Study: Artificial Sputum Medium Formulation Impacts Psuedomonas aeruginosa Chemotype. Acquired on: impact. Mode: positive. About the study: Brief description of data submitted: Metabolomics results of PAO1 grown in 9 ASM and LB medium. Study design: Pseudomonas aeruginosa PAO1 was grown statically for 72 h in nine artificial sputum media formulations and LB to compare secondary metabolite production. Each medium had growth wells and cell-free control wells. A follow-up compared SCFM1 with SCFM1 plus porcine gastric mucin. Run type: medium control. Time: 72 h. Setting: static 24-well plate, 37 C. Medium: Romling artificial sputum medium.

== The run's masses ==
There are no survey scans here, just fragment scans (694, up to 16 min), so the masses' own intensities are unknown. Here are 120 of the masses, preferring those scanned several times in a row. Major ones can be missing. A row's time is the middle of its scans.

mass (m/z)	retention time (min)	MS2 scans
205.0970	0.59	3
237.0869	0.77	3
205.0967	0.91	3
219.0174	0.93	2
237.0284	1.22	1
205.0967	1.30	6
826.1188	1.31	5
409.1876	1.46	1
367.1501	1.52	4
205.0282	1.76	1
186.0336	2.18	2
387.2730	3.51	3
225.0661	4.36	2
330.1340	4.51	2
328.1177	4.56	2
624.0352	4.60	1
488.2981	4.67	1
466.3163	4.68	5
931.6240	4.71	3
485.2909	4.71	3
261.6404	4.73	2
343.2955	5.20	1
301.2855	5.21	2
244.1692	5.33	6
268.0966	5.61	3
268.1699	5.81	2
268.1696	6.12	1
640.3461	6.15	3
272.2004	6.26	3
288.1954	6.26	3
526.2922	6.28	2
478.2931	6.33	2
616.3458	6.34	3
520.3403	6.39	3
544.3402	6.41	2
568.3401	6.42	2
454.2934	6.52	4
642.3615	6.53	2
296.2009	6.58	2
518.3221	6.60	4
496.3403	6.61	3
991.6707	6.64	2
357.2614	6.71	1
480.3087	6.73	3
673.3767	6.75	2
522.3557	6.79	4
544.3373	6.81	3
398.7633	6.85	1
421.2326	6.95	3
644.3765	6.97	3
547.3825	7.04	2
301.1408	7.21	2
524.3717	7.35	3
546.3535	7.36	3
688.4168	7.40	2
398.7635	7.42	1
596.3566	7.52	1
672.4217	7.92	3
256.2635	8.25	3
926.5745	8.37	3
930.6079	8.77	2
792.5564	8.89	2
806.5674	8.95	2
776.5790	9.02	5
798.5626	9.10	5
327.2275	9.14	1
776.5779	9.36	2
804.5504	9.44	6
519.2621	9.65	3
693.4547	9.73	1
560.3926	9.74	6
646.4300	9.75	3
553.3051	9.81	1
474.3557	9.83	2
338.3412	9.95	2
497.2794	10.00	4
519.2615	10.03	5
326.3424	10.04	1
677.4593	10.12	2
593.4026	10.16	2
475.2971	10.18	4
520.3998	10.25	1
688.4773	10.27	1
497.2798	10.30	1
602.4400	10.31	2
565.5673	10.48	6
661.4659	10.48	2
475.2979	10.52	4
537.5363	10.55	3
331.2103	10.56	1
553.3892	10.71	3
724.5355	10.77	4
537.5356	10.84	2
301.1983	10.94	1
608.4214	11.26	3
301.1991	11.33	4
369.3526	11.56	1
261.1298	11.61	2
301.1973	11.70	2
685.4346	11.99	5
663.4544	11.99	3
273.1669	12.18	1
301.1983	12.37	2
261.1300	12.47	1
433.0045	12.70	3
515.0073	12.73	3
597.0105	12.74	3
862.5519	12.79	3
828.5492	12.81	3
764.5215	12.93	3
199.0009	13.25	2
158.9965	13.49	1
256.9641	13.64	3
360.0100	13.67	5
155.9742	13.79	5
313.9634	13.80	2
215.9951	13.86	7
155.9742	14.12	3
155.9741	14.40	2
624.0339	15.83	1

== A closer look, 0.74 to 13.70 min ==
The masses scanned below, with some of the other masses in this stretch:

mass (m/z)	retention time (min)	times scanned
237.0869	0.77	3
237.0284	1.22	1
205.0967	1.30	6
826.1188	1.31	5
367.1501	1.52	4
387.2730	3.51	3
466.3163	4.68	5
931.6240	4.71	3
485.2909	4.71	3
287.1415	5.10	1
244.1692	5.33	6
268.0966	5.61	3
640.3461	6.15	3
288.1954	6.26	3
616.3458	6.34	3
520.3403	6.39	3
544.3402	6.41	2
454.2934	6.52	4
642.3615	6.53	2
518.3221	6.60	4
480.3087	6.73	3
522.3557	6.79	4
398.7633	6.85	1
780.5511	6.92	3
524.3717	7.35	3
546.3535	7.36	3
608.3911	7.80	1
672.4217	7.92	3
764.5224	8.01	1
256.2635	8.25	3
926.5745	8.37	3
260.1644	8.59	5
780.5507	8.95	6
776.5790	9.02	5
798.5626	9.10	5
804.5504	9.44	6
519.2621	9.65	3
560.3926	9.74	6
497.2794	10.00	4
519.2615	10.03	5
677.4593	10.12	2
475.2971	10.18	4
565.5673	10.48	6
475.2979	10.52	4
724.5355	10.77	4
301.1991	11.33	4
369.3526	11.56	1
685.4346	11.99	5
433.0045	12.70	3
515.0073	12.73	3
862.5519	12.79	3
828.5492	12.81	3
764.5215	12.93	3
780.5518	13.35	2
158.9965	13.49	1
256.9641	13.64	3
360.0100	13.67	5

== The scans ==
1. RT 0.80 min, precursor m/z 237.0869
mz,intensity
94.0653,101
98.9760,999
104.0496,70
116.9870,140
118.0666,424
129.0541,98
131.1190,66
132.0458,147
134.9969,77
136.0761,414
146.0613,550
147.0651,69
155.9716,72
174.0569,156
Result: Not annotated.

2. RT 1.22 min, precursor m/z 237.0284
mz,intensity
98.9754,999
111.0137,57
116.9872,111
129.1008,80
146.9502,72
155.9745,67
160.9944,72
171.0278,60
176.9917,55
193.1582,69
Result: Likely inorganic or metal-containing ion. This scan alone may not settle the call.

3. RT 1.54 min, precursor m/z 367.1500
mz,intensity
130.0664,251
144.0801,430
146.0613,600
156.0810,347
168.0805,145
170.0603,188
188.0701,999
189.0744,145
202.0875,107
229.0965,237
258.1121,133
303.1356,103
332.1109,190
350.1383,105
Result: Tentatively 1-beta-D-Glucopyranosyl-L-tryptophan, NC(Cc1cn(C2OC(CO)C(O)C(O)C2O)c2ccccc12)C(=O)O (C17H22N2O7, [M+H]+). Class: Nucleoside and nucleotide analogues.
Chance of each structure for C17H22N2O7 [M+H]+:
1-beta-D-Glucopyranosyl-L-tryptophan, NC(Cc1cn(C2OC(CO)C(O)C(O)C2O)c2ccccc12)C(=O)O (0.69)
Tryptophan 2-C-mannoside, NC(Cc1c(C2OC(CO)C(O)C(O)C2O)[nH]c2ccccc12)C(=O)O (0.09)
none of these (0.22)
Peak assignments:
m/z 144.0801 C10H10N+
m/z 156.0810 C11H10N+
m/z 168.0805 C12H10N+ (loss of C5H13NO7)
m/z 170.0603 C11H8NO+ (loss of C6H15NO6)
m/z 188.0701 C11H10NO2+ (loss of C6H13NO5)
m/z 202.0875 C12H12NO2+ (loss of C5H11NO5)
m/z 229.0965 C13H13N2O2+ (loss of C4H10O5)
m/z 258.1121 C15H16NO3+ (loss of C2H7NO4)
m/z 303.1356 C16H19N2O4+ (loss of CH2O2 + H2O)

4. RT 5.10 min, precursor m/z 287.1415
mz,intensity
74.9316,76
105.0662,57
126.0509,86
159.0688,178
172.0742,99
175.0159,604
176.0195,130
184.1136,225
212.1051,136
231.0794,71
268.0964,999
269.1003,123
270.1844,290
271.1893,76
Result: No annotation.

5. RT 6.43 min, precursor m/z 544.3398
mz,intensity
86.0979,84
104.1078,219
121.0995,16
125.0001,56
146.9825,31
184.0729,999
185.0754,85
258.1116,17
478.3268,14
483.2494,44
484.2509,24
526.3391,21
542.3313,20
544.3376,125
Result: Likely the lipid LPC 20:4 (C28H50NO7P, [M+H]+).
Peak assignments:
m/z 104.1078 C5H14NO+
m/z 125.0001 C2H6O4P+
m/z 184.0729 C5H15NO4P+

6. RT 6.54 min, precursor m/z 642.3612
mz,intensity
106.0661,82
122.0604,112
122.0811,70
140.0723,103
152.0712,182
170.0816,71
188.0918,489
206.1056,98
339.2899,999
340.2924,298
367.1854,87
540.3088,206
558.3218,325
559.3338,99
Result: No annotation.

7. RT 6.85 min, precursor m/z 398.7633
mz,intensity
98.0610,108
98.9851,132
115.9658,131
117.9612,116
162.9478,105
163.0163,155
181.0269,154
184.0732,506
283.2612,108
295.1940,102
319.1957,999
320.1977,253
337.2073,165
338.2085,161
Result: No confident match or formula.

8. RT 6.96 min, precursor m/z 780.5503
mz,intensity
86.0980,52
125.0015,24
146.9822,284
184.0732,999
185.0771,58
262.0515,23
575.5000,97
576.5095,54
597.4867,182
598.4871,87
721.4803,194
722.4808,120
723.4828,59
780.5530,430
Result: Best ion formula, uncertain: C42H80NNaO8P+. Class: Glycerophospholipids.
Peak assignments:
m/z 146.9822 C2H5NaO4P+
m/z 575.5000 C35H68NaO4+
m/z 721.4803 C39H71NaO8P+ (loss of C3H9N)
m/z 780.5530 C42H80NNaO8P+ precursor

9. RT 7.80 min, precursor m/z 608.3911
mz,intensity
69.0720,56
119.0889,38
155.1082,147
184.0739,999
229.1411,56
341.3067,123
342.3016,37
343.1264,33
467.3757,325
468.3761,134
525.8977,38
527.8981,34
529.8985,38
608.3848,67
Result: Best ion formula, uncertain: C30H59NO9P+. Class: Glycerophospholipids. This scan alone may not settle the call.
Peak assignments:
m/z 184.0739 C5H15NO4P+
m/z 341.3067 C21H41O3+
m/z 467.3757 C28H51O5+ (loss of C2H8NO4P)

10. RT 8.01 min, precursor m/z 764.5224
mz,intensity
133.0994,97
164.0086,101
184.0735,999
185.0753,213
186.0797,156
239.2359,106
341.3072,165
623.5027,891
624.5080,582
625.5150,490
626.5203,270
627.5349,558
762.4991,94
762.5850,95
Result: Ion formula C43H75NO8P+; adduct and structure open. Class: Glycerophospholipids. This scan alone may not settle the call.
Peak assignments:
m/z 184.0735 C5H15NO4P+
m/z 239.2359 C16H31O+
m/z 341.3072 C21H41O3+
m/z 627.5349 C41H71O4+ (loss of C2H4NO4P)

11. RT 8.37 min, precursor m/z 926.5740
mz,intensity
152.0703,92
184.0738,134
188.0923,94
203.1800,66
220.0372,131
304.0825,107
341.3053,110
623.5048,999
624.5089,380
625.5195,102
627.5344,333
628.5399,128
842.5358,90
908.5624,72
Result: [M+H]+ of C49H84NO13P; a weak lead is CCC=CCC=CCC=CCC=CCC=CCC=CCCC(=O)OC(COC(=O)CCCCCCCCCCCCCCC)COP(=O)(O)OCCNCC1(O)OCC(O)C(O)C1O or something close to it.
Peak assignments:
m/z 152.0703 C8H10NO2+
m/z 184.0738 C5H15NO4P+
m/z 188.0923 C8H14NO4+
m/z 203.1800 C15H23+
m/z 220.0372 C7H11NO5P+
m/z 304.0825 C15H14NO6+
m/z 341.3053 C21H41O3+
m/z 627.5344 C41H71O4+
m/z 842.5358 C48H77NO9P+
m/z 908.5624 C49H83NO12P+ (loss of H2O)

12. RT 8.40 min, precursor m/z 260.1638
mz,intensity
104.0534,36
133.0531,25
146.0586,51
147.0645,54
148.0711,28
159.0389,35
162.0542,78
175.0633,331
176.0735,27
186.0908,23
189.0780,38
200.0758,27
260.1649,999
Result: [M+H]+ of C16H21NO2; a weak lead is 2-heptyl-3-hydroxy-4(1H)-Quinolone, CCCCCCCc1nc2ccccc2c(O)c1O or something close to it.
Chance of each structure for C16H21NO2 [M+H]+:
2-heptyl-3-hydroxy-4(1H)-Quinolone, CCCCCCCc1nc2ccccc2c(O)c1O (0.31)
none of these (0.69)
Peak assignments:
m/z 175.0633 C10H9NO2+•
m/z 186.0908 C12H12NO+ (loss of C4H10O)
m/z 189.0780 C11H11NO2+•
m/z 260.1649 C16H22NO2+ precursor

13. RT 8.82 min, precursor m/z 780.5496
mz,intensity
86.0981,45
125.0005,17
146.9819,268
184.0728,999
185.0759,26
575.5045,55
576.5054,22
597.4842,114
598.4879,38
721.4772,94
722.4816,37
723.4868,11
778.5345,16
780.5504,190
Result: Best ion formula, uncertain: C42H80NNaO8P+. Class: Glycerophospholipids.
Peak assignments:
m/z 146.9819 C2H5NaO4P+
m/z 721.4772 C39H71NaO8P+ (loss of C3H9N)
m/z 780.5504 C42H80NNaO8P+ precursor

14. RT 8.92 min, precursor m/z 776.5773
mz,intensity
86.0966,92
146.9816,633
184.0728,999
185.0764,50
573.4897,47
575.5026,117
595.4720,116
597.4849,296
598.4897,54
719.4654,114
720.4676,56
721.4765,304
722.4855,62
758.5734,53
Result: Best ion formula, uncertain: C42H83NO9P+. Class: Glycerophospholipids.
Peak assignments:
m/z 86.0966 C5H12N+
m/z 184.0728 C5H15NO4P+
m/z 575.5026 C37H67O4+
m/z 597.4849 C32H70O7P+ (loss of C10H13NO2)
m/z 758.5734 C42H81NO8P+ (loss of H2O)

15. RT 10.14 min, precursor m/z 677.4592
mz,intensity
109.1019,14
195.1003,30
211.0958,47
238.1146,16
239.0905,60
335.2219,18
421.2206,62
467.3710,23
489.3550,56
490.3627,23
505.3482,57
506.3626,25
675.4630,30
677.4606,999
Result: Best ion formula, uncertain: C37H66NaO9+.
Peak assignments:
m/z 109.1019 C8H13+
m/z 195.1003 C9H16NaO3+
m/z 211.0958 C11H15O4+
m/z 335.2219 C20H31O4+
m/z 421.2206 C21H34NaO7+
m/z 489.3550 C28H50NaO5+ (loss of C9H16O4)
m/z 505.3482 C28H50NaO6+ (loss of C9H16O3)
m/z 506.3626 C30H50O6+•
m/z 677.4606 C37H66NaO9+ precursor

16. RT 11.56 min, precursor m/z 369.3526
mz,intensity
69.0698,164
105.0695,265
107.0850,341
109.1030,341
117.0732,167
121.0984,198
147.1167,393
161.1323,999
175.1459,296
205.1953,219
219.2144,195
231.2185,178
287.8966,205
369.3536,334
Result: Best ion formula, uncertain: C27H45+.

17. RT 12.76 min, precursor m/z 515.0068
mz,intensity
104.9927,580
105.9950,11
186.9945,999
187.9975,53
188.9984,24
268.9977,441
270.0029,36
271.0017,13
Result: Tentative formulas, best first: C18H15N2O12S2+, score 0.31.

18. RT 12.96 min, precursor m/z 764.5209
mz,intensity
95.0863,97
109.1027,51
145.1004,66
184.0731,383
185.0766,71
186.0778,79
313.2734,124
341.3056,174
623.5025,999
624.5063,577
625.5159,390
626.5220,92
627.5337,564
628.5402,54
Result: Ion formula C43H75NO8P+; adduct and structure open. Class: Glycerophospholipids.
Peak assignments:
m/z 95.0863 C7H11+
m/z 145.1004 C11H13+
m/z 184.0731 C5H15NO4P+
m/z 313.2734 C19H37O3+
m/z 341.3056 C21H41O3+
m/z 627.5337 C41H71O4+ (loss of C2H4NO4P)

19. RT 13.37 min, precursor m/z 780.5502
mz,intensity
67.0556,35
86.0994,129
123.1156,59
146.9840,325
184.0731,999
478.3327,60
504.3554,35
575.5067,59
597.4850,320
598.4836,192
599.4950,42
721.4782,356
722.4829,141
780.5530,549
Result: Best ion formula, uncertain: C42H80NNaO8P+.
Peak assignments:
m/z 146.9840 C4H4O4P+
m/z 721.4782 C39H71NaO8P+ (loss of C3H9N)
m/z 780.5530 C42H80NNaO8P+ precursor

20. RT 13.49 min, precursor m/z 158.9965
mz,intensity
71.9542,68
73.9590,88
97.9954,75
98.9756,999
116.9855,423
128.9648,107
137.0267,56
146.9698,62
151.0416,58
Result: Likely inorganic or metal-containing ion.

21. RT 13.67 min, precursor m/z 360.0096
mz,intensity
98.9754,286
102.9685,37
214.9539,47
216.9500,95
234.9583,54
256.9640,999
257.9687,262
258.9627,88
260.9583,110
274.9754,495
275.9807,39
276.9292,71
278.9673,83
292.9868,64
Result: Likely inorganic or metal-containing ion.

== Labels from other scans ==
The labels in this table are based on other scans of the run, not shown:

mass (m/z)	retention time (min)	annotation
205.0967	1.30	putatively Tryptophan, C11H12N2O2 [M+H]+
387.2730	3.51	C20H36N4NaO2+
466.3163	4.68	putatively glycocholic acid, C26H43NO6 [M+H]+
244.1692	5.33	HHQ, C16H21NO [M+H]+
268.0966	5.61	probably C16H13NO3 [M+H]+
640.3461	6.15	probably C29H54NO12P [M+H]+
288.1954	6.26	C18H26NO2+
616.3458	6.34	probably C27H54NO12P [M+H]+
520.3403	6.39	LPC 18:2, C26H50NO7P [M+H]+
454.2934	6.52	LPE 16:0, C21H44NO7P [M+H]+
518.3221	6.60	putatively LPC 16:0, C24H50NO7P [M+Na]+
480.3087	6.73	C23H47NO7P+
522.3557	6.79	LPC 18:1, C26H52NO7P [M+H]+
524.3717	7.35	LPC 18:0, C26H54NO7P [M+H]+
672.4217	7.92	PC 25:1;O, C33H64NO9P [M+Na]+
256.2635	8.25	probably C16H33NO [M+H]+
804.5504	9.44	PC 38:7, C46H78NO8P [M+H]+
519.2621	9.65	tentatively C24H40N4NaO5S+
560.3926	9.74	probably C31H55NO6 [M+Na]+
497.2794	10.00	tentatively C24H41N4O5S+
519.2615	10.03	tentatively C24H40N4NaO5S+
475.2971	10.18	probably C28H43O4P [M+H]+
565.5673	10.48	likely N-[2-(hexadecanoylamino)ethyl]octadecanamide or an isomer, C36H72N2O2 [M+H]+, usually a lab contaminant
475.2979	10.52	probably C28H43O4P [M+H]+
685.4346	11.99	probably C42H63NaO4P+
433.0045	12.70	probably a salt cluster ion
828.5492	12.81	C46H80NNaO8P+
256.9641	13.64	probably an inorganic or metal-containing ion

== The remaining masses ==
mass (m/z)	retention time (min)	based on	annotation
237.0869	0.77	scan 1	unknown
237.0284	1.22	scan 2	probably an inorganic or metal-containing ion
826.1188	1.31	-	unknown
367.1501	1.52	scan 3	tentatively 1-beta-D-Glucopyranosyl-L-tryptophan, C17H22N2O7 [M+H]+
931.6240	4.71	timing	probably [2M+H]+ of the molecule that gives 466.3163 (putatively glycocholic acid)
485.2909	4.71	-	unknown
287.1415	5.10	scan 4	unknown
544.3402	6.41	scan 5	likely LPC 20:4, C28H50NO7P [M+H]+
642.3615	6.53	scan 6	unknown
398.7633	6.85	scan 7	unknown
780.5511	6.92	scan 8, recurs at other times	tentatively C42H80NNaO8P+ (perhaps background, or a peak's tail)
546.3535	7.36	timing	probably [M+Na]+ of the molecule that gives 524.3717 (LPC 18:0)
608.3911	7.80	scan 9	tentatively C30H59NO9P+
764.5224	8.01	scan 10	probably C43H75NO8P+
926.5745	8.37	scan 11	tentatively CCC=CCC=CCC=CCC=CCC=CCC=CCCC(=O)OC(COC(=O)CCCCCCCCCCCCCCC)COP(=O)(O)OCCNCC1(O)OCC(O)C(O)C1O or an isomer, C49H84NO13P [M+H]+
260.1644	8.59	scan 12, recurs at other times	tentatively 2-heptyl-3-hydroxy-4(1H)-Quinolone or an isomer, C16H21NO2 [M+H]+ (perhaps background, or a peak's tail)
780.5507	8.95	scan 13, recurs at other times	tentatively C42H80NNaO8P+ (perhaps background, or a peak's tail)
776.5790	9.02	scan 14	tentatively C42H83NO9P+
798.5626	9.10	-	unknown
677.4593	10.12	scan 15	tentatively C37H66NaO9+
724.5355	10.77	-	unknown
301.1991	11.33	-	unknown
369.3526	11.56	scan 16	tentatively C27H45+
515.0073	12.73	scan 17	unknown
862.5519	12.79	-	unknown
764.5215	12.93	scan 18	C43H75NO8P+
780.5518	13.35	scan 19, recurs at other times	tentatively C42H80NNaO8P+ (perhaps background, or a peak's tail)
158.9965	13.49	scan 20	probably an inorganic or metal-containing ion
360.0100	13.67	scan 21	probably an inorganic or metal-containing ion

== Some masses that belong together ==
- At 4.68 min, 2 masses probably come from one molecule, putatively glycocholic acid (C26H43NO6): 466.3163 [M+H]+ and 931.6240 [2M+H]+.
- At 7.35 min, 2 masses probably come from one molecule, LPC 18:0 (C26H54NO7P): 524.3717 [M+H]+ and 546.3535 [M+Na]+.